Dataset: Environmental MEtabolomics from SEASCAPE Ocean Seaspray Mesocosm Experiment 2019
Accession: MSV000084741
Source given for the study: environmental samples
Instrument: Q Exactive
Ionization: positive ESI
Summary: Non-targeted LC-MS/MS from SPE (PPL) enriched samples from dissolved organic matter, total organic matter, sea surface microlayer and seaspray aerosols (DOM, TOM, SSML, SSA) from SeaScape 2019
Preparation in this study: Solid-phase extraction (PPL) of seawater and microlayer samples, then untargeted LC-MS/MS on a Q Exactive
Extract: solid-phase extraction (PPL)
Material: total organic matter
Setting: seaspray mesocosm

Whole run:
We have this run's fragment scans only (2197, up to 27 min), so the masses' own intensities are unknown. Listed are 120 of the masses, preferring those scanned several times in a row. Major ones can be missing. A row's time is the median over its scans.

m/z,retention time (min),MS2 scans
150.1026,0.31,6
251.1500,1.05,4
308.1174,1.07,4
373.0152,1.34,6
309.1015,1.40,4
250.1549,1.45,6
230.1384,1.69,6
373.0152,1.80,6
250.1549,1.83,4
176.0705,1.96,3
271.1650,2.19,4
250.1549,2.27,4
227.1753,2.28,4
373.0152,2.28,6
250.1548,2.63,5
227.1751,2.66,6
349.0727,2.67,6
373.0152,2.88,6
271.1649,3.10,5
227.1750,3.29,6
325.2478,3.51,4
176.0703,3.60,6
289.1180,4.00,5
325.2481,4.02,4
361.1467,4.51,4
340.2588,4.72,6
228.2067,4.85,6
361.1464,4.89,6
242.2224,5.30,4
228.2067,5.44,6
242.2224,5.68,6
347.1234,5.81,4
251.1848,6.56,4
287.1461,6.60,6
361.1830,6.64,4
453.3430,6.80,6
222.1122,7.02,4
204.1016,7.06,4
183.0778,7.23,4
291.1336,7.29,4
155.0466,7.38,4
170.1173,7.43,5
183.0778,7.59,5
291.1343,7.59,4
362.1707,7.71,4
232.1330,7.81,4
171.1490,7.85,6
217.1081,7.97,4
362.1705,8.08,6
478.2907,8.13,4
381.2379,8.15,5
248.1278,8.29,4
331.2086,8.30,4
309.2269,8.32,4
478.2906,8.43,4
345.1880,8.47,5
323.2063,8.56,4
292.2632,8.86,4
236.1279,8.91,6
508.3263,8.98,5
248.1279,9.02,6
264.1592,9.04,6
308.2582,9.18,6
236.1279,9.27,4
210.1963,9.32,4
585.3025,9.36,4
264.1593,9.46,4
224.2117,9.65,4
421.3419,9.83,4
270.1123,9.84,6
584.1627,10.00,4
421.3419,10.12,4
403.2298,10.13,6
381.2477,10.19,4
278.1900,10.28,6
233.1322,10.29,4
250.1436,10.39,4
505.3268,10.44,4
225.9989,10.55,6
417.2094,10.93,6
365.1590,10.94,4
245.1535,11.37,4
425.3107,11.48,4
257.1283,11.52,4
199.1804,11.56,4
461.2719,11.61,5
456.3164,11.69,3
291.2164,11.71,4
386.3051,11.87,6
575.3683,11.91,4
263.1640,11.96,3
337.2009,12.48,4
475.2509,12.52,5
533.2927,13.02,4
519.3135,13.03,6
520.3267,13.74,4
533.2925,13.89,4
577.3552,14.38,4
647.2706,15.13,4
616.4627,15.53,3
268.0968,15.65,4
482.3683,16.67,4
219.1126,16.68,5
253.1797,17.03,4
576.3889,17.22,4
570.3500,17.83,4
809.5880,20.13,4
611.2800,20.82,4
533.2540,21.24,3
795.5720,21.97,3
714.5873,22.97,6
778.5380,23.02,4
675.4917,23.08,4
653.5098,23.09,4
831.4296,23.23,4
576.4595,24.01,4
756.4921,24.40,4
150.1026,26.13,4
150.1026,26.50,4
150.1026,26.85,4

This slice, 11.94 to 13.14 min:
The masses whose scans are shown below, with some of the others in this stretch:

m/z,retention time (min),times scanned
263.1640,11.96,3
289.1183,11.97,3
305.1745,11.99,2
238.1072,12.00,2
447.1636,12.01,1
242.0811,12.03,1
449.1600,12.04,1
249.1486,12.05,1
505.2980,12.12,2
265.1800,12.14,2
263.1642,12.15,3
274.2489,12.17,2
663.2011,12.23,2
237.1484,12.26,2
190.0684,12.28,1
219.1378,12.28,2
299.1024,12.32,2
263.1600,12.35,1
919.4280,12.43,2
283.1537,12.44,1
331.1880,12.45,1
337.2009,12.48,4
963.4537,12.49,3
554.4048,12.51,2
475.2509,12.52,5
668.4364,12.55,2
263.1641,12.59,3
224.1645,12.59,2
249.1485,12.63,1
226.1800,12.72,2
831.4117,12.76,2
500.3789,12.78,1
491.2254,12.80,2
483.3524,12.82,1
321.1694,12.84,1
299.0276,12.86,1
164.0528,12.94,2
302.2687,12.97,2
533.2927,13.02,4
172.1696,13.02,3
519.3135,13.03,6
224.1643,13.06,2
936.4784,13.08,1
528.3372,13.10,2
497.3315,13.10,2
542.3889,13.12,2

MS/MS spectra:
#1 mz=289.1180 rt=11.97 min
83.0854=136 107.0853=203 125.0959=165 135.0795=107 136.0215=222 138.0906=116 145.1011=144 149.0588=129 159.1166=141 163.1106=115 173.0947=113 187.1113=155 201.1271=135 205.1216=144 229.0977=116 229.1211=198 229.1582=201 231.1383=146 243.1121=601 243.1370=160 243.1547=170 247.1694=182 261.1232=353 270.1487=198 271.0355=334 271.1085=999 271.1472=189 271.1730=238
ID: Neutral losses: H2O to 271.1085, CO to 261.1232, CH2O2 to 243.1121, C2H4O2 to 229.0977. Ranked ion formulas (unconfirmed): C15H17N2O4+, score 0.89. If right, neutral C15H16N2O4, [M+H]+. If C15H17N2O4+: assigned ions: 271.1085 C15H15N2O3+, 261.1232 C14H17N2O3+, 243.1121 C14H15N2O2+, 229.0977 C13H13N2O2+, 205.1216 C13H17O2+, 201.1271 C14H17O+, 187.1113 C13H15O+, 159.1166 C12H15+, 149.0588 C9H9O2+, 145.1011 C11H13+, 138.0906 C8H12NO+, 135.0795 C9H11O+, 125.0959 C8H13O+, 107.0853 C8H11+, 83.0854 C6H11+.

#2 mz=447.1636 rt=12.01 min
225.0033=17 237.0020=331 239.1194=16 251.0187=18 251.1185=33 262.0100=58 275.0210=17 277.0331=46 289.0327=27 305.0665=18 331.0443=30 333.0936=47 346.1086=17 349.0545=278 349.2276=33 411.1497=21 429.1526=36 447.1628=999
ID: Neutral losses: H2O to 429.1526. Ranked ion formulas (unconfirmed): C17H28N4O8P+, score 0.17.

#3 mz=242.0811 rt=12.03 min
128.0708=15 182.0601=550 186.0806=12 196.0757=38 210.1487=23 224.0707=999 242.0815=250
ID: Ion C14H12NO3+, likely [M+H]+ of C14H11NO3; structure open. Confidence 0.86.
Peak formulas, by exact mass: 182.0601 C12H8NO+; 224.0707 C14H10NO2+; 242.0815 precursor

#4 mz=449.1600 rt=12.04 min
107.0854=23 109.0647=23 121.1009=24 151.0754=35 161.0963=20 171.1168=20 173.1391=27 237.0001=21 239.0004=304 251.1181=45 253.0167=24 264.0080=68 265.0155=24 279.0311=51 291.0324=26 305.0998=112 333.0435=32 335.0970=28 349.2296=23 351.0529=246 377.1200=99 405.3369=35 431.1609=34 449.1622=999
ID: Fragments with one fitting formula: 173.1391 C7H17N4O+, 171.1168 C13H15+, 151.0754 C9H11O2+, 121.1009 C9H13+, 109.0647 C7H9O+, 107.0854 C8H11+.

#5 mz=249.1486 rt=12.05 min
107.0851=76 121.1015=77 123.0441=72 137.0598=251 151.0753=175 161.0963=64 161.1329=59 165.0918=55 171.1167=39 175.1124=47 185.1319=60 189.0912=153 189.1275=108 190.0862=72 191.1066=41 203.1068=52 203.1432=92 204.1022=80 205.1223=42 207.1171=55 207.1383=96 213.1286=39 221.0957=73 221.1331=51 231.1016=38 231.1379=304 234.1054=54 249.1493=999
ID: Composition C15H21O3+; not identified further. Confidence 1.00.
Peak formulas, by exact mass: 107.0851 C8H11+; 121.1015 C9H13+; 123.0441 C7H7O2+; 137.0598 C8H9O2+; 151.0753 C9H11O2+; 161.0963 C11H13O+; 161.1329 C12H17+; 165.0918 C10H13O2+; 171.1167 C13H15+; 175.1124 C12H15O+; 185.1319 C14H17+; 189.0912 C12H13O2+; 189.1275 C13H17O+; 191.1066 C12H15O2+; 203.1068 C13H15O2+; 203.1432 C14H19O+; 205.1223 C13H17O2+; 207.1383 C13H19O2+; 231.1379 C15H19O2+; 249.1493 precursor

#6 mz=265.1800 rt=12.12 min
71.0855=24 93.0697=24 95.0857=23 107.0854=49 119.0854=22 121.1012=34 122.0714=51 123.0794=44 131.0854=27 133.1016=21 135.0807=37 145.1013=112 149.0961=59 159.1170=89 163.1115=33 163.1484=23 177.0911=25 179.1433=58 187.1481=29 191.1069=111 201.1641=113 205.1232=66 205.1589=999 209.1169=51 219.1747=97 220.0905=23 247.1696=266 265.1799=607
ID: Composition C16H25O3+; not identified further. Confidence 1.00.
Peak formulas, by exact mass: 107.0854 C8H11+; 123.0794 C8H11O+; 145.1013 C11H13+; 149.0961 C10H13O+; 159.1170 C12H15+; 179.1433 C12H19O+; 191.1069 C12H15O2+; 201.1641 C15H21+; 205.1589 C14H21O+; 209.1169 C12H17O3+; 219.1747 C15H23O+; 247.1696 C16H23O2+; 265.1799 precursor

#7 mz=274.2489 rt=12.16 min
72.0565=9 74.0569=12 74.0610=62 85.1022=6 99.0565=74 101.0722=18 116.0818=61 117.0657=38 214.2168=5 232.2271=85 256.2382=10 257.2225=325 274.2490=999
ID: Ion C14H32N3O2+, likely [M+H]+ of C14H31N3O2; structure open. Confidence 0.99.
Possible structures for C14H31N3O2 [M+H]+ (probability): 2-(3-decoxy-2-hydroxypropyl)guanidine, CCCCCCCCCCOCC(O)CN=C(N)N 0.48; none of these 0.52
Peak formulas, by exact mass: 116.0818 C4H10N3O+; 117.0657 C4H9N2O2+; 232.2271 C13H30NO2+; 257.2225 C14H29N2O2+; 274.2490 precursor

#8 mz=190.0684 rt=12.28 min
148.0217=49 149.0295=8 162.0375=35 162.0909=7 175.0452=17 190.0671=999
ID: Composition C11H12NS+; not identified further. Confidence 0.99. Likely class: Benzothiazoles.
Peak formulas, by exact mass: 148.0217 C8H6NS+; 149.0295 C8H7NS+•; 162.0375 C9H8NS+; 175.0452 C10H9NS+•; 190.0671 precursor

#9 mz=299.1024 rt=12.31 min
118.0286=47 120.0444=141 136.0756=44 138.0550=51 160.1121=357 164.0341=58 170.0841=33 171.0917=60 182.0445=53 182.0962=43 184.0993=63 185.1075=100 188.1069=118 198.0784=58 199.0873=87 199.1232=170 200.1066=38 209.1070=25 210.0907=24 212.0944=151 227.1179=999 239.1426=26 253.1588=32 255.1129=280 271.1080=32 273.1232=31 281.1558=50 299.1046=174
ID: Tentative composition C16H15N2O4+. Confidence 0.56.
Peak formulas, by exact mass: 118.0286 C7H4NO+; 120.0444 C7H6NO+; 136.0756 C8H10NO+; 138.0550 C7H8NO2+; 164.0341 C8H6NO3+; 171.0917 C11H11N2+; 182.0445 C8H8NO4+; 182.0962 C13H12N+; 185.1075 C12H13N2+; 199.0873 C12H11N2O+; 199.1232 C13H15N2+; 212.0944 C13H12N2O+•; 227.1179 C14H15N2O+; 255.1129 C15H15N2O2+; 299.1046 precursor

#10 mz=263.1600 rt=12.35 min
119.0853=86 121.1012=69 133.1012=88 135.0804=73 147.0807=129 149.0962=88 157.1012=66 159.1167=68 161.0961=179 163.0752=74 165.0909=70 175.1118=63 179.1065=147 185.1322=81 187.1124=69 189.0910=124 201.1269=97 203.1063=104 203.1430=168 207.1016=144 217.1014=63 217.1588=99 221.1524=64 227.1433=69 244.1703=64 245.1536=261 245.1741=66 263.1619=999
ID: Fragments with one fitting formula: 121.1012 C9H13+.

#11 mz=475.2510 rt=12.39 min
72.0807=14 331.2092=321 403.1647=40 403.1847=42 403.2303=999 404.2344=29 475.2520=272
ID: Ion C21H40NaO10+, likely [M+Na]+ of C21H40O10; structure open. This scan alone may not settle the call. Confidence 0.78.
Peak formulas, by exact mass: 331.2092 C15H32NaO6+; 403.2303 C18H36NaO8+; 475.2520 precursor

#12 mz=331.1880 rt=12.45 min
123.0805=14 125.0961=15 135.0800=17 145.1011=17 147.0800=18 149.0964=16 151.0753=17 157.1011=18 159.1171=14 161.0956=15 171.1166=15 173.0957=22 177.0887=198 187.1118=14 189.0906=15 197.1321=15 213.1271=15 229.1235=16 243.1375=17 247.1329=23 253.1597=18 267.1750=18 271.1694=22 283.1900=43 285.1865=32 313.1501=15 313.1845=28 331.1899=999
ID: Fragments with one fitting formula: 161.0956 C11H13O+, 159.1171 C12H15+, 151.0753 C9H11O2+, 149.0964 C10H13O+, 145.1011 C11H13+, 135.0800 C9H11O+, 125.0961 C8H13O+, 123.0805 C8H11O+.

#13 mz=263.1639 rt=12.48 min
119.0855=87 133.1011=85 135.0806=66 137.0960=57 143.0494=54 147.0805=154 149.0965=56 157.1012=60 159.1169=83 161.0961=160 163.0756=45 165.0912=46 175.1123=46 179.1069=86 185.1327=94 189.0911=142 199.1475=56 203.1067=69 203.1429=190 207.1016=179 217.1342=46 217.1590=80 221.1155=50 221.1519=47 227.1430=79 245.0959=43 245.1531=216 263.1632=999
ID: Ion C16H23O3+, likely [M+H]+ of C16H22O3; structure open. Confidence 0.76.
Peak formulas, by exact mass: 119.0855 C9H11+; 133.1011 C10H13+; 135.0806 C9H11O+; 137.0960 C9H13O+; 143.0494 C10H7O+; 147.0805 C10H11O+; 149.0965 C10H13O+; 157.1012 C12H13+; 159.1169 C12H15+; 161.0961 C11H13O+; 163.0756 C10H11O2+; 165.0912 C10H13O2+; 175.1123 C12H15O+; 179.1069 C11H15O2+; 185.1327 C14H17+; 189.0911 C12H13O2+; 199.1475 C15H19+; 203.1067 C13H15O2+; 203.1429 C14H19O+; 207.1016 C12H15O3+; 217.1590 C15H21O+; 227.1430 C16H19O+; 245.1531 C16H21O2+; 263.1632 precursor

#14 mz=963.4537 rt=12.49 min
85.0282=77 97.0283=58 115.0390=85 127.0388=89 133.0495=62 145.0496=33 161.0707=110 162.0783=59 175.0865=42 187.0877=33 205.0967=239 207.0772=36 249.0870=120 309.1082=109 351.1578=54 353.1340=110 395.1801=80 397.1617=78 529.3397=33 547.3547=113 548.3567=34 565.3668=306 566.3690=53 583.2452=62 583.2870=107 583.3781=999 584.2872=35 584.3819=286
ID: Fragments with one fitting formula: 133.0495 C5H9O4+, 127.0388 C6H7O3+, 115.0390 C5H7O3+, 97.0283 C5H5O2+, 85.0282 C4H5O2+.

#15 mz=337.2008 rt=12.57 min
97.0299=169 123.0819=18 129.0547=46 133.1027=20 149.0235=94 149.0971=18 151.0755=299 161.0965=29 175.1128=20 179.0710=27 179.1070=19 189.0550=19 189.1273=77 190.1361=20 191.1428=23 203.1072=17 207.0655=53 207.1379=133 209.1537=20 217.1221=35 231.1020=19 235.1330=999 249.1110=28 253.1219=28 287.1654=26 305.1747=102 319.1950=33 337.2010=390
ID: Ion C19H29O5+, likely [M+H]+ of C19H28O5; structure open. Confidence 0.87.
Peak formulas, by exact mass: 129.0547 C6H9O3+; 149.0235 C8H5O3+; 151.0755 C9H11O2+; 189.1273 C13H17O+; 207.0655 C11H11O4+; 207.1379 C13H19O2+; 235.1330 C14H19O3+; 305.1747 C18H25O4+; 337.2010 precursor

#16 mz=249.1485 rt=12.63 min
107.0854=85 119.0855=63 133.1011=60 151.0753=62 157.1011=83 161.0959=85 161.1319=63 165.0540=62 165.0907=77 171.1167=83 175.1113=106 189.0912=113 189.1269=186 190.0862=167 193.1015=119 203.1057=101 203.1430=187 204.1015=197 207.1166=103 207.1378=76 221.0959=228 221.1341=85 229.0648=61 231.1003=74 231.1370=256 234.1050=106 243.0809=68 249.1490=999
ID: Composition C15H21O3+; not identified further. Confidence 1.00.
Possible structures for C15H20O3 [M+H]+ (probability): Terrecyclic Acid, C=C1C(=O)CC2C3CCC(C(=O)O)C12CC3(C)C 0.07; parthenolide, C=C1C(=O)OC2C1CCC(C)=CCCC1(C)OC21 0.03; none of these 0.90
Peak formulas, by exact mass: 107.0854 C8H11+; 119.0855 C9H11+; 133.1011 C10H13+; 151.0753 C9H11O2+; 157.1011 C12H13+; 161.0959 C11H13O+; 161.1319 C12H17+; 165.0540 C9H9O3+; 165.0907 C10H13O2+; 171.1167 C13H15+; 175.1113 C12H15O+; 189.0912 C12H13O2+; 189.1269 C13H17O+; 203.1057 C13H15O2+; 203.1430 C14H19O+; 207.1378 C13H19O2+; 231.1370 C15H19O2+; 249.1490 precursor

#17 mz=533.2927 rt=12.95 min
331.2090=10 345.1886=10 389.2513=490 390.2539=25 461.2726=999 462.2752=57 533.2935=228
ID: Ion C24H46NaO11+, likely [M+Na]+ of C24H46O11; structure open. Confidence 0.75.
Peak formulas, by exact mass: 389.2513 C18H38NaO7+; 533.2935 precursor

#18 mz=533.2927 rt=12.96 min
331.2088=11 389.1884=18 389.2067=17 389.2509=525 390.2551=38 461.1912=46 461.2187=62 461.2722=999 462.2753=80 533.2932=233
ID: Tentative composition C24H46NaO11+. This scan alone may not settle the call. Confidence 0.73.
Peak formulas, by exact mass: 389.2509 C18H38NaO7+; 461.2722 C21H42NaO9+; 533.2932 precursor

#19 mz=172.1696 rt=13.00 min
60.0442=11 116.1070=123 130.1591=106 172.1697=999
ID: [M+H]+ of C10H21NO, probably N,N-Dibutylacetamide, CCCCN(CCCC)C(C)=O. Confidence 0.71.
Possible structures for C10H21NO [M+H]+ (probability): N,N-Dibutylacetamide, CCCCN(CCCC)C(C)=O 0.71; none of these 0.29
Peak formulas, by exact mass: 60.0442 C2H6NO+; 116.1070 C6H14NO+ from *N(CCCC)C(C)=O; 130.1591 C8H20N+; 172.1697 precursor

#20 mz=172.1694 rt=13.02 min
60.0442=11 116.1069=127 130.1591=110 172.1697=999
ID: [M+H]+ of C10H21NO, probably N,N-Dibutylacetamide, CCCCN(CCCC)C(C)=O. Confidence 0.71.
Possible structures for C10H21NO [M+H]+ (probability): N,N-Dibutylacetamide, CCCCN(CCCC)C(C)=O 0.71; none of these 0.29
Peak formulas, by exact mass: 60.0442 C2H6NO+; 116.1069 C6H14NO+ from *N(CCCC)C(C)=O; 130.1591 C8H20N+; 172.1697 precursor

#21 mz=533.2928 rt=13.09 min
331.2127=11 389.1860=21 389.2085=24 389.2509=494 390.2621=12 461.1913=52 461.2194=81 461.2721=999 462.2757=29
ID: Ion C24H46NaO11+, likely [M+Na]+ of C24H46O11; structure open. Confidence 0.74.
Peak formulas, by exact mass: 389.2509 C18H38NaO7+; 461.2721 C21H42NaO9+

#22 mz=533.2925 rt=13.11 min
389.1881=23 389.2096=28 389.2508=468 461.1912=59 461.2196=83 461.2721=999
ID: Tentative composition C24H46NaO11+. This scan alone may not settle the call. Confidence 0.73.
Peak formulas, by exact mass: 389.2508 C18H38NaO7+; 461.2721 C21H42NaO9+

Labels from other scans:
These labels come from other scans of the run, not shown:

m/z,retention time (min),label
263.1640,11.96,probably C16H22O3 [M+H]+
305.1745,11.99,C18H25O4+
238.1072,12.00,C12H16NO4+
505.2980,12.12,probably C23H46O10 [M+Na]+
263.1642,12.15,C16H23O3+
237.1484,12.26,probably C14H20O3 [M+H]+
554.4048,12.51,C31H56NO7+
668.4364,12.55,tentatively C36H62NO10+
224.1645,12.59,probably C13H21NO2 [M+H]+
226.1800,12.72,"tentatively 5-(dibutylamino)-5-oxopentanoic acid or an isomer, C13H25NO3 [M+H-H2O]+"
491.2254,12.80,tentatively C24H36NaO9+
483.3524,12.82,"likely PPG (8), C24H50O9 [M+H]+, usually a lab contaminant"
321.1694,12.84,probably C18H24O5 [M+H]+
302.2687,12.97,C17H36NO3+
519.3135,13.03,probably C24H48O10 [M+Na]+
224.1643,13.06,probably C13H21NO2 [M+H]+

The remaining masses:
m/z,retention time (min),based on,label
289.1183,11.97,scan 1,no label
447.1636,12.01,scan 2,no label
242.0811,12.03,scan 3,probably C14H11NO3 [M+H]+
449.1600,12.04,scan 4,no label
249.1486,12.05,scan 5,C15H21O3+
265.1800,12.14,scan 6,C16H25O3+
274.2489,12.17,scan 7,probably C14H31N3O2 [M+H]+
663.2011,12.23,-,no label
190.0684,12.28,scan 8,C11H12NS+
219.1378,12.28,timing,probably [M+H-H2O]+ of the molecule that gives 237.1484 (C14H20O3)
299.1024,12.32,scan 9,tentatively C16H15N2O4+
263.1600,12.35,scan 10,no label
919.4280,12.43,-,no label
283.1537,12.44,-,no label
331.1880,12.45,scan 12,no label
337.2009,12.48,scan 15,probably C19H28O5 [M+H]+
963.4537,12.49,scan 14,no label
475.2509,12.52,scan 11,probably C21H40O10 [M+Na]+
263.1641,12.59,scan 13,probably C16H22O3 [M+H]+
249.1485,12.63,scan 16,C15H21O3+
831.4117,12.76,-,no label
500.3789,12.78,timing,"probably [M+NH4]+ of the molecule that gives 483.3524 (likely PPG (8)), usually a lab contaminant"
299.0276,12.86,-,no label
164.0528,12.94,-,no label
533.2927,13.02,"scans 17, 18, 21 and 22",probably C24H46O11 [M+Na]+
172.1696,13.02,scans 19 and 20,"likely N,N-Dibutylacetamide, C10H21NO [M+H]+, usually a lab contaminant"
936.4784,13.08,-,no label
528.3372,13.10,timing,probably [M+NH4]+ of the molecule that gives 533.2927 (C24H46O11)
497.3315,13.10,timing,probably [M+H]+ of the molecule that gives 519.3135 (C24H48O10)
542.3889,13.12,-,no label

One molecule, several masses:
- At 12.26 min, 2 masses probably come from one molecule, C14H20O3: 237.1484 [M+H]+ and 219.1378 [M+H-H2O]+.
- At 12.82 min, 2 masses probably come from one molecule, likely PPG (8) (C24H50O9), usually a lab contaminant: 483.3524 [M+H]+ and 500.3789 [M+NH4]+.
- At 13.02 min, 2 masses probably come from one molecule, C24H46O11: 533.2927 [M+Na]+ and 528.3372 [M+NH4]+.
- At 13.03 min, 2 masses probably come from one molecule, C24H48O10: 519.3135 [M+Na]+ and 497.3315 [M+H]+.